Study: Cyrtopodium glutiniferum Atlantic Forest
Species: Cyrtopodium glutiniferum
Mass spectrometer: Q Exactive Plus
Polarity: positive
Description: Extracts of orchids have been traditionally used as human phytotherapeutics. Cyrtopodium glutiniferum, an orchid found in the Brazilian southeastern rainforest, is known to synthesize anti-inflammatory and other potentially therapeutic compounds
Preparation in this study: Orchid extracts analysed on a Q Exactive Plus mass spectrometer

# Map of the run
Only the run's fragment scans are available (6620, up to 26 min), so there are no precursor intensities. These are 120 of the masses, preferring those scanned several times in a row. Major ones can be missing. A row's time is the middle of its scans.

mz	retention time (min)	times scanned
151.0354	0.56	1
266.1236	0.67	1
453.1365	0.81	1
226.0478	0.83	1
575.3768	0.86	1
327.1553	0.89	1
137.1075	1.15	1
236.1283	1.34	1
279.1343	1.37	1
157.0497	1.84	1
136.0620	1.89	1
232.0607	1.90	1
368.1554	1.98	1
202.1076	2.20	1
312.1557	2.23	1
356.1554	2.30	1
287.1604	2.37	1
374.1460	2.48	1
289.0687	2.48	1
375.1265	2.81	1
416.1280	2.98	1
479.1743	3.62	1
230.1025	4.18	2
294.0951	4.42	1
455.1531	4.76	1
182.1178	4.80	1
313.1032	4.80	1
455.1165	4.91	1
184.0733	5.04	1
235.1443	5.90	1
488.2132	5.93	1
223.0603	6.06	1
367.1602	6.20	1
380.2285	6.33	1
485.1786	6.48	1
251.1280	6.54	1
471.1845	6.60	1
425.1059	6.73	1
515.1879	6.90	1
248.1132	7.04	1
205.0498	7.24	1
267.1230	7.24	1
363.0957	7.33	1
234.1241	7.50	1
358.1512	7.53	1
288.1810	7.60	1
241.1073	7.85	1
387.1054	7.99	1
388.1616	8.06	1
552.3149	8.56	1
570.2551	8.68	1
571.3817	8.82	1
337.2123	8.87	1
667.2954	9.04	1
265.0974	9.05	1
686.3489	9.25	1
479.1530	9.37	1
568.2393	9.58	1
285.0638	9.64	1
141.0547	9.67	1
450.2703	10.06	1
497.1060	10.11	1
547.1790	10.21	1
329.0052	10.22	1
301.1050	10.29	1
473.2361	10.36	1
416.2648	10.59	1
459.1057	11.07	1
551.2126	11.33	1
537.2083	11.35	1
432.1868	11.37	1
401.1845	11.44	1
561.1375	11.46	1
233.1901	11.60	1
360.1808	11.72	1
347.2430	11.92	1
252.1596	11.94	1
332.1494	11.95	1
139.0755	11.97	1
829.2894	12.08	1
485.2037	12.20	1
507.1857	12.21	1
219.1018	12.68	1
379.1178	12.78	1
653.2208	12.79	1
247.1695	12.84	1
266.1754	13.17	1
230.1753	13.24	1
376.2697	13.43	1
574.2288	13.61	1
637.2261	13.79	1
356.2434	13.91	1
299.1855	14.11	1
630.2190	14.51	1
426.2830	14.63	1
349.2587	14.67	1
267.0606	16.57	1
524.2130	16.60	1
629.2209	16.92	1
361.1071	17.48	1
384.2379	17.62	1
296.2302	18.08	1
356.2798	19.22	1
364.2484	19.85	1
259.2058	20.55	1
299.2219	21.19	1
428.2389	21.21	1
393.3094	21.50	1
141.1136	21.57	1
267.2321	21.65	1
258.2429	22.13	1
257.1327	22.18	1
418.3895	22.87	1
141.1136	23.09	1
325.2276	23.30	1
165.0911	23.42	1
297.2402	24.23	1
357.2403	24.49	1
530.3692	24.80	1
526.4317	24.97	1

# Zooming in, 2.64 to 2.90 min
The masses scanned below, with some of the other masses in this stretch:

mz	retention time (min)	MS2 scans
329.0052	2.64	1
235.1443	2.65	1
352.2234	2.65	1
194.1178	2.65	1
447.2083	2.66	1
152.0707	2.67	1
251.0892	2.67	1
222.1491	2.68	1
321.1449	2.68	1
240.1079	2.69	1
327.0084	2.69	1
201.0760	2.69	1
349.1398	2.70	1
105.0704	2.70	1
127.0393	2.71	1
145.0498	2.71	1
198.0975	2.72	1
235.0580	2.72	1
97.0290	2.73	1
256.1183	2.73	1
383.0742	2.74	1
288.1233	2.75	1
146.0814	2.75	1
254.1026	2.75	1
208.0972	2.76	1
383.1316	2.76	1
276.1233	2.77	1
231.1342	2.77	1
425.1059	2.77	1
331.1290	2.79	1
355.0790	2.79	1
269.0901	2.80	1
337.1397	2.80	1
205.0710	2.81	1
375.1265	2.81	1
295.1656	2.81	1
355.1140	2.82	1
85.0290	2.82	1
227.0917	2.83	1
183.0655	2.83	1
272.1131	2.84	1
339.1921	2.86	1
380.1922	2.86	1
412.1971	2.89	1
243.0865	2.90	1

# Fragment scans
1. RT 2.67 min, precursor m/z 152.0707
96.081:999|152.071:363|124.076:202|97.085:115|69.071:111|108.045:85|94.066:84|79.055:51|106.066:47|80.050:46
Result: Composition C8H10NO2+; not identified further.
Peak formulas, by exact mass: m/z 152.071 precursor; m/z 124.076 C7H10NO+ (loss of CO); m/z 108.045 C6H6NO+ (loss of C2H4O); m/z 106.066 C7H8N+ (loss of CH2O2); m/z 96.081 C6H10N+ (loss of C2O2); m/z 94.066 C6H8N+ (loss of C2H2O2); m/z 80.050 C5H6N+ (loss of C3H4O2); m/z 79.055 C6H7+ (loss of C2H3NO2); m/z 69.071 C5H9+ (loss of C3HNO2)

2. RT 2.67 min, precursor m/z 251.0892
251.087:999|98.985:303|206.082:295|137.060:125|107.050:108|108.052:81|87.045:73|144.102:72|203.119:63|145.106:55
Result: Fragments with one fitting formula: 107.050 C7H7O+, 87.045 C4H7O2+.

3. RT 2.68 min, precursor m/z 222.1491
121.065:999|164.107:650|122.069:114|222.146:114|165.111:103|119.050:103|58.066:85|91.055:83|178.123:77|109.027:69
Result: Composition C13H20NO2+; not identified further.
Peak formulas, by exact mass: m/z 178.123 C11H16NO+ (loss of C2H4O); m/z 164.107 C10H14NO+ (loss of C3H6O); m/z 121.065 C8H9O+; m/z 119.050 C8H7O+; m/z 91.055 C7H7+; m/z 58.066 C3H8N+

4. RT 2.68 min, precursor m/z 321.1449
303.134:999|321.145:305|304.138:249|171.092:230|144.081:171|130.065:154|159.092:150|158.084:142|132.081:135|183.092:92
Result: Best ion formula, uncertain: C16H21N2O5+. The call may need more than this one scan.
Candidates for C16H20N2O5 [M+H]+, with the chance of each: NC(Cc1cn(C2CC(O)C(CO)O2)c2ccccc12)C(=O)O (in silico) 0.12; none of these 0.88
Peak formulas, by exact mass: m/z 321.145 precursor; m/z 303.134 C16H19N2O4+ (loss of H2O); m/z 183.092 C12H11N2+; m/z 171.092 C11H11N2+; m/z 159.092 C10H11N2+; m/z 158.084 C10H10N2+•; m/z 144.081 C10H10N+; m/z 132.081 C9H10N+; m/z 130.065 C9H8N+

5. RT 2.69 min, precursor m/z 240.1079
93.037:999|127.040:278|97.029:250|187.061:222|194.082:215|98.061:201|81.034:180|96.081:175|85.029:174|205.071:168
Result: Neutral losses: H2O + NH3 to 205.071. Fragments with one fitting formula: 97.029 C5H5O2+.

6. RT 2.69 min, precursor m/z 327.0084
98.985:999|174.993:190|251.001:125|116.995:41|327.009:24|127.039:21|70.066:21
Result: Best ion formula, uncertain: C9H19Cl3O4P+.

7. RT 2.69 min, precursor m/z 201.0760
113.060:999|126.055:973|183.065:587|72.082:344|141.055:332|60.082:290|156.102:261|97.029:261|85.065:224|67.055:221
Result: Neutral losses: H2O to 183.065, C2H4O2 to 141.055. Fragments with one fitting formula: 141.055 C7H9O3+, 126.055 C6H8NO2+, 113.060 C6H9O2+, 97.029 C5H5O2+, 85.065 C5H9O+.

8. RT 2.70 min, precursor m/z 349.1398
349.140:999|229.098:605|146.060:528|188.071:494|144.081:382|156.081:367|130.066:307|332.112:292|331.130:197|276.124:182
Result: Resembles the [M+H]+ spectrum of 1-beta-D-Glucopyranosyl-L-tryptophan (NC(Cc1cn(C2OC(CO)C(O)C(O)C2O)c2ccccc12)C(=O)O, m/z 367.1500); the precursor differs by -H2O. That gives C17H21N2O6+. Likely change: water lost: an anhydro form, or an in-source dehydration ion of the same compound. The link is tentative.
Peak formulas, by exact mass: m/z 349.140 precursor; m/z 276.124 C15H18NO4+ (loss of C2H3NO2); m/z 229.098 C13H13N2O2+; m/z 188.071 C11H10NO2+; m/z 156.081 C11H10N+; m/z 146.060 C9H8NO+; m/z 144.081 C10H10N+; m/z 130.066 C9H8N+

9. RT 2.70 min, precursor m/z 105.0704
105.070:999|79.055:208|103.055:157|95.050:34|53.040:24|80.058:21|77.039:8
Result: Composition C8H9+; not identified further.
Peak formulas, by exact mass: m/z 105.070 precursor; m/z 79.055 C6H7+ (loss of C2H2); m/z 53.040 C4H5+ (loss of C4H4)

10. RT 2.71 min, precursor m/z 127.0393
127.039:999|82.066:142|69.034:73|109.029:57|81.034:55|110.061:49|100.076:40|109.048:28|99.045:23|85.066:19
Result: Composition C6H7O3+; not identified further.

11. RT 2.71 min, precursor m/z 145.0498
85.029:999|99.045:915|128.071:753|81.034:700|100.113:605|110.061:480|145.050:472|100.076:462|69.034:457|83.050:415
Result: Composition C6H9O4+; not identified further.

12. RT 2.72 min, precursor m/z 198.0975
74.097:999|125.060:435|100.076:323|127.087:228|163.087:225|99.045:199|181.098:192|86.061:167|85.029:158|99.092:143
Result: Best ion formula, uncertain: C6H16NO6+.
Peak formulas, by exact mass: m/z 99.045 C5H7O2+; m/z 85.029 C4H5O2+

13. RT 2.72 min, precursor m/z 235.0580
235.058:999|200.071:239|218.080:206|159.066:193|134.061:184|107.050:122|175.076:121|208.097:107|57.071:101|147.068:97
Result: Fragments with one fitting formula: 159.066 C7H11O4+, 107.050 C7H7O+.

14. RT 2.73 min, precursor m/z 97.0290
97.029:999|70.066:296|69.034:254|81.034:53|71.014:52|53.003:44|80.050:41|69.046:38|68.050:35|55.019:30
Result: Neutral losses: CO to 69.034, C2H2O to 55.019. Fragments with one fitting formula: 81.034 C5H5O+.

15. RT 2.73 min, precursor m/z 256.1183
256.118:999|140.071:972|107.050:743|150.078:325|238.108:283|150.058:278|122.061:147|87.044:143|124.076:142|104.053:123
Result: Composition C12H18NO5+; not identified further.
Peak formulas, by exact mass: m/z 256.118 precursor; m/z 238.108 C12H16NO4+ (loss of H2O); m/z 150.078 C5H12NO4+; m/z 140.071 C7H10NO2+; m/z 124.076 C7H10NO+; m/z 122.061 C7H8NO+; m/z 107.050 C7H7O+; m/z 87.044 C4H7O2+

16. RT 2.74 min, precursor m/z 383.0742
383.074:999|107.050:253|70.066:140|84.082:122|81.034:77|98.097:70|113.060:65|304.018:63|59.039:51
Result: Fragments with one fitting formula: 113.060 C6H9O2+, 107.050 C7H7O+, 98.097 C6H12N+, 84.082 C5H10N+, 81.034 C5H5O+, 70.066 C4H8N+. Commonly read as 84.082 (lysine or pipecolate immonium), 70.066 (proline immonium), though other structures fit.

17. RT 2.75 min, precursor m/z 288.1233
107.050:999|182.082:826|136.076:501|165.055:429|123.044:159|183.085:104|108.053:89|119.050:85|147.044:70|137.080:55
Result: Ion C16H18NO4+, likely [M+H]+ of C16H17NO4; structure open.
Peak formulas, by exact mass: m/z 182.082 C9H12NO3+; m/z 165.055 C9H9O3+; m/z 147.044 C9H7O2+; m/z 136.076 C8H10NO+; m/z 123.044 C7H7O2+; m/z 119.050 C8H7O+; m/z 107.050 C7H7O+

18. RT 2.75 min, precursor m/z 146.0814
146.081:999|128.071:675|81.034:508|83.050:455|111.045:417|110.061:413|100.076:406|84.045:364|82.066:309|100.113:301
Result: Composition C6H12NO3+; not identified further.
Peak formulas, by exact mass: m/z 146.081 precursor; m/z 128.071 C6H10NO2+ (loss of H2O); m/z 111.045 C6H7O2+ (loss of H2O + NH3); m/z 110.061 C6H8NO+ (loss of 2 H2O); m/z 100.076 C5H10NO+ (loss of CH2O2); m/z 84.045 C4H6NO+ (loss of C2H6O2); m/z 83.050 C5H7O+ (loss of CH5NO2); m/z 82.066 C5H8N+ (loss of CH2O2 + H2O); m/z 81.034 C5H5O+

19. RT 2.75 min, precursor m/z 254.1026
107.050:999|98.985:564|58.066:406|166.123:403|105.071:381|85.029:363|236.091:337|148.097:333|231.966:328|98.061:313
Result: Fragments with one fitting formula: 166.123 C10H16NO+, 148.097 C6H14NO3+, 107.050 C7H7O+, 105.071 C8H9+, 98.061 C5H8NO+, 85.029 C4H5O2+.

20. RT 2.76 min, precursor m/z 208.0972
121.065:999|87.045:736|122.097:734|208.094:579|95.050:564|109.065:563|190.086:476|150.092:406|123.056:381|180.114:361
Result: Composition C11H14NO3+; not identified further.
Peak formulas, by exact mass: m/z 190.086 C11H12NO2+ (loss of H2O); m/z 150.092 C9H12NO+ (loss of C2H2O2); m/z 122.097 C8H12N+ (loss of C3H2O3); m/z 121.065 C8H9O+ (loss of C3H5NO2); m/z 109.065 C7H9O+ (loss of C4H5NO2); m/z 95.050 C6H7O+; m/z 87.045 C4H7O2+

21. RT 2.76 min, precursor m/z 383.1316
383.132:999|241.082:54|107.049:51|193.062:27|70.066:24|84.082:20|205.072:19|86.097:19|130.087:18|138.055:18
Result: Fragments with one fitting formula: 130.087 C6H12NO2+, 107.049 C7H7O+, 86.097 C5H12N+, 84.082 C5H10N+, 70.066 C4H8N+. Commonly read as 86.097 (leucine or isoleucine immonium), 84.082 (lysine or pipecolate immonium), 70.066 (proline immonium), though other structures fit.

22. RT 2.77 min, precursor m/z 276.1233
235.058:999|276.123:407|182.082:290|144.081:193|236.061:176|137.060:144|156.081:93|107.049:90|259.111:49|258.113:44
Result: Ion C15H18NO4+, likely [M+H]+ of C15H17NO4; structure open. Much of the strong signal is not assigned to this ion.

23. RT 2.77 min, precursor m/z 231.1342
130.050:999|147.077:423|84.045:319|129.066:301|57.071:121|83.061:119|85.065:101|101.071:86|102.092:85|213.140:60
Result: Ion C10H19N2O4+, likely [M+H]+ of C10H18N2O4; structure open.
Candidates for C10H18N2O4 [M+H]+, with the chance of each: valerylglutamine, CCCCC(=O)NC(CCC(N)=O)C(=O)O 0.29; isovalerylglutamine, CC(C)CC(=O)NC(CCC(N)=O)C(=O)O 0.10; none of these 0.61
Peak formulas, by exact mass: m/z 147.077 C5H11N2O3+ (loss of C5H8O); m/z 130.050 C5H8NO3+; m/z 129.066 C5H9N2O2+; m/z 102.092 C5H12NO+; m/z 101.071 C4H9N2O+; m/z 85.065 C5H9O+; m/z 84.045 C4H6NO+; m/z 83.061 C4H7N2+; m/z 57.071 C4H9+

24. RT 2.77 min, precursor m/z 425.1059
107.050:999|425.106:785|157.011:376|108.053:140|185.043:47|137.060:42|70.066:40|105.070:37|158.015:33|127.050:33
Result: Ion C17H22NaO11+, likely [M+Na]+ of C17H22O11; structure open. This ion alone may not settle the call.
Peak formulas, by exact mass: m/z 425.106 precursor; m/z 185.043 C6H10NaO5+; m/z 157.011 C4H6NaO5+; m/z 137.060 C8H9O2+; m/z 107.050 C7H7O+

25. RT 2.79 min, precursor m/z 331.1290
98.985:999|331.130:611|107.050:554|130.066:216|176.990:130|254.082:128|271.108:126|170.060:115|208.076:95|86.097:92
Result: Neutral losses: C2H4O2 to 271.108. Fragments with one fitting formula: 130.066 C9H8N+, 107.050 C7H7O+, 86.097 C5H12N+. Commonly read as 130.066 (indole methylene), though other structures fit.

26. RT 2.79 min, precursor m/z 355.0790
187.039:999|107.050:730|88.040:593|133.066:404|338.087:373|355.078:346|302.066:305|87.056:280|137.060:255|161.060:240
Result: Tentative formulas, best first: C15H19N2O4S2+, score 0.10. Fragments with one fitting formula: 107.050 C7H7O+, 88.040 C3H6NO2+, 87.056 C3H7N2O+.

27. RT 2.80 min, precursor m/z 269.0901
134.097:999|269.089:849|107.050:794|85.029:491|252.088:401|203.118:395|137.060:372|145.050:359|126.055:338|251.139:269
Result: Comes out with scan 23, and the two masses fit one molecule, C10H18N2O4, as [M+H]+ there and [M+K]+ here. Going by this scan only: Fragments with one fitting formula: 137.060 C8H9O2+, 134.097 C9H12N+, 126.055 C6H8NO2+, 107.050 C7H7O+, 85.029 C4H5O2+.

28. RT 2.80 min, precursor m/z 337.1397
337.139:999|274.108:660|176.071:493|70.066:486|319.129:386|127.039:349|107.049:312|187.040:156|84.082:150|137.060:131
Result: Ion C16H21N2O6+, likely [M+H]+ of C16H20N2O6; structure open.
Peak formulas, by exact mass: m/z 337.139 precursor; m/z 274.108 C15H16NO4+ (loss of CH5NO2); m/z 187.040 C11H7O3+; m/z 176.071 C10H10NO2+; m/z 137.060 C8H9O2+; m/z 127.039 C6H7O3+; m/z 107.049 C7H7O+; m/z 84.082 C5H10N+; m/z 70.066 C4H8N+

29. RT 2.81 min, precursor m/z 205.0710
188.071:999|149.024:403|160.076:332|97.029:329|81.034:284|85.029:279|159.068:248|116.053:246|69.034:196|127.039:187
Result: Composition C8H13O6+; not identified further.

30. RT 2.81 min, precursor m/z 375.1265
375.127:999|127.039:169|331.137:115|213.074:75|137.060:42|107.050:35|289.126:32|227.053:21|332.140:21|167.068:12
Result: Neutral losses: CO2 to 331.137, C3H2O3 to 289.126, C6H10O5 to 213.074. Fragments with one fitting formula: 127.039 C6H7O3+, 107.050 C7H7O+.

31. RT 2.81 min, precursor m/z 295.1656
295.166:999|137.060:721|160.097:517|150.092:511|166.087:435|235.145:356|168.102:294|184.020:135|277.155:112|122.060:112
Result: Ion C15H23N2O4+, likely [M+H]+ of C15H22N2O4; structure open.
Peak formulas, by exact mass: m/z 295.166 precursor; m/z 277.155 C15H21N2O3+ (loss of H2O); m/z 235.145 C13H19N2O2+ (loss of C2H4O2); m/z 168.102 C9H14NO2+; m/z 166.087 C9H12NO2+; m/z 160.097 C7H14NO3+; m/z 150.092 C9H12NO+; m/z 137.060 C8H9O2+; m/z 122.060 C7H8NO+

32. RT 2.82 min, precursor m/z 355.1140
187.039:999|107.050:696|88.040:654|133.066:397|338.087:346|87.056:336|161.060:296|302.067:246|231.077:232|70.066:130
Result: Best ion formula, uncertain: C15H19N2O8+.
Peak formulas, by exact mass: m/z 302.067 C15H12NO6+ (loss of 2 H2O + NH3); m/z 231.077 C12H11N2O3+; m/z 187.039 C11H7O3+; m/z 161.060 C10H9O2+; m/z 133.066 C9H9O+; m/z 107.050 C7H7O+; m/z 88.040 C3H6NO2+; m/z 87.056 C3H7N2O+; m/z 70.066 C4H8N+

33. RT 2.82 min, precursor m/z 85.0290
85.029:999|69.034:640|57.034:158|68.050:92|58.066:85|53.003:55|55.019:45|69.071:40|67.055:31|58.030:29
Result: Best ion formula, uncertain: C4H5O2+.

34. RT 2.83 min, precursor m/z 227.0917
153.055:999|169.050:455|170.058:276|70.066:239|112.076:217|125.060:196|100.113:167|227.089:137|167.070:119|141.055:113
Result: Neutral losses: C2H4O2 to 167.070. Fragments with one fitting formula: 153.055 C8H9O3+, 141.055 C7H9O3+, 125.060 C7H9O2+, 70.066 C4H8N+. Commonly read as 70.066 (proline immonium), though other structures fit.

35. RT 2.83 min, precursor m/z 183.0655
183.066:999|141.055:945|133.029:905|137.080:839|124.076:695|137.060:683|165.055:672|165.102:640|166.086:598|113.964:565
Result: Neutral losses: H2O to 165.055, C2H2O to 141.055, CH2O2 to 137.060. Fragments with one fitting formula: 141.055 C7H9O3+, 137.060 C8H9O2+.

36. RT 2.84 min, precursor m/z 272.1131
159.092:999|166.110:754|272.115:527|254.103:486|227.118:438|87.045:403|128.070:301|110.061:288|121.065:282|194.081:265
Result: Composition C12H18NO6+; not identified further. This ion alone may not settle the call.
Peak formulas, by exact mass: m/z 272.115 precursor; m/z 254.103 C12H16NO5+ (loss of H2O); m/z 194.081 C10H12NO3+ (loss of C2H6O3); m/z 128.070 C6H10NO2+; m/z 121.065 C8H9O+; m/z 110.061 C6H8NO+; m/z 87.045 C4H7O2+

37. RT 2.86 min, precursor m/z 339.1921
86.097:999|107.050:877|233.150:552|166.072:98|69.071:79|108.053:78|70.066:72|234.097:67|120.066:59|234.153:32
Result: Tentative formulas, best first: C17H27N2O5+, score 0.41. Fragments with one fitting formula: 120.066 C4H10NO3+, 107.050 C7H7O+, 86.097 C5H12N+, 70.066 C4H8N+, 69.071 C5H9+. Commonly read as 86.097 (leucine or isoleucine immonium), though other structures fit.

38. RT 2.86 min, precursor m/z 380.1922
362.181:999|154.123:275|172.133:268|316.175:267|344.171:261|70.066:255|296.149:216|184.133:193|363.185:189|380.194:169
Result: Ion C16H30NO9+, likely [M+H]+ of C16H29NO9; structure open.
Peak formulas, by exact mass: m/z 380.194 precursor; m/z 344.171 C16H26NO7+ (loss of 2 H2O); m/z 184.133 C10H18NO2+; m/z 172.133 C9H18NO2+; m/z 154.123 C9H16NO+; m/z 70.066 C4H8N+

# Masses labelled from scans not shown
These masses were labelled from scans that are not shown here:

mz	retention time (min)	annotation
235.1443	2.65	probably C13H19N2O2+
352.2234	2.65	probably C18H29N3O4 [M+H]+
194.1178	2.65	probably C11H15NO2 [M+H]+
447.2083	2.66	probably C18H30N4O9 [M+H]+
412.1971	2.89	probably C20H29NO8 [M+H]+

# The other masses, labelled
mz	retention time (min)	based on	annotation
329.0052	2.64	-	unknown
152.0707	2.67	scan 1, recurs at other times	C8H10NO2+ (perhaps background, or a peak's tail)
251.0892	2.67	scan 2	unknown
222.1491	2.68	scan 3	C13H20NO2+
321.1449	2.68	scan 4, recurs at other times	tentatively C16H21N2O5+ (perhaps background, or a peak's tail)
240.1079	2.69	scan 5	unknown
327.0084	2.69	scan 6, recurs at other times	tentatively C9H19Cl3O4P+ (perhaps background, or a peak's tail)
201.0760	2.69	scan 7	unknown
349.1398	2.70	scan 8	C17H21N2O6+
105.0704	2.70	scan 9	C8H9+
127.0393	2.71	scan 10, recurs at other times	probably C6H7O3+ (perhaps background, or a peak's tail)
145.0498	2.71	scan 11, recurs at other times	probably C6H9O4+ (perhaps background, or a peak's tail)
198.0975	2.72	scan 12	tentatively C6H16NO6+
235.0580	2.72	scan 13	unknown
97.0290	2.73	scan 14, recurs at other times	unknown (perhaps background, or a peak's tail)
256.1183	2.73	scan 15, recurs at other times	C12H18NO5+ (perhaps background, or a peak's tail)
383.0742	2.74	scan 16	unknown
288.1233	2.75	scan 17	probably C16H17NO4 [M+H]+
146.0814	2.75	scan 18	C6H12NO3+
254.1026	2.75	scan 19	unknown
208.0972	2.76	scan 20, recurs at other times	C11H14NO3+ (perhaps background, or a peak's tail)
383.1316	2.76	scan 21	unknown
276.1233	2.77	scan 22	probably C15H17NO4 [M+H]+ (the spectrum may be mixed)
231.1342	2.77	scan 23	probably C10H18N2O4 [M+H]+
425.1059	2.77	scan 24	probably C17H22O11 [M+Na]+
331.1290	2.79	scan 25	unknown
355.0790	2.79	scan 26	unknown
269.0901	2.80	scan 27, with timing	probably [M+K]+ of the molecule that gives 231.1342 (C10H18N2O4)
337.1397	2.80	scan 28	probably C16H20N2O6 [M+H]+
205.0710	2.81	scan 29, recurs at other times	probably C8H13O6+ (perhaps background, or a peak's tail)
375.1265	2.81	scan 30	unknown
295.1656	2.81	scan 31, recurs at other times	probably C15H22N2O4 [M+H]+ (perhaps background, or a peak's tail)
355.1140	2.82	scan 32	tentatively C15H19N2O8+
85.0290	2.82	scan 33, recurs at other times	tentatively C4H5O2+ (perhaps background, or a peak's tail)
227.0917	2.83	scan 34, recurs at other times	unknown (perhaps background, or a peak's tail)
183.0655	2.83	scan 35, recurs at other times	unknown (perhaps background, or a peak's tail)
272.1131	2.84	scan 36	probably C12H18NO6+
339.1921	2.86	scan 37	unknown
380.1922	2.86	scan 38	probably C16H29NO9 [M+H]+
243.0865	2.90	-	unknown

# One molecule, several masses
- At 2.77 min, 2 masses probably come from one molecule, C10H18N2O4: 231.1342 [M+H]+ and 269.0901 [M+K]+.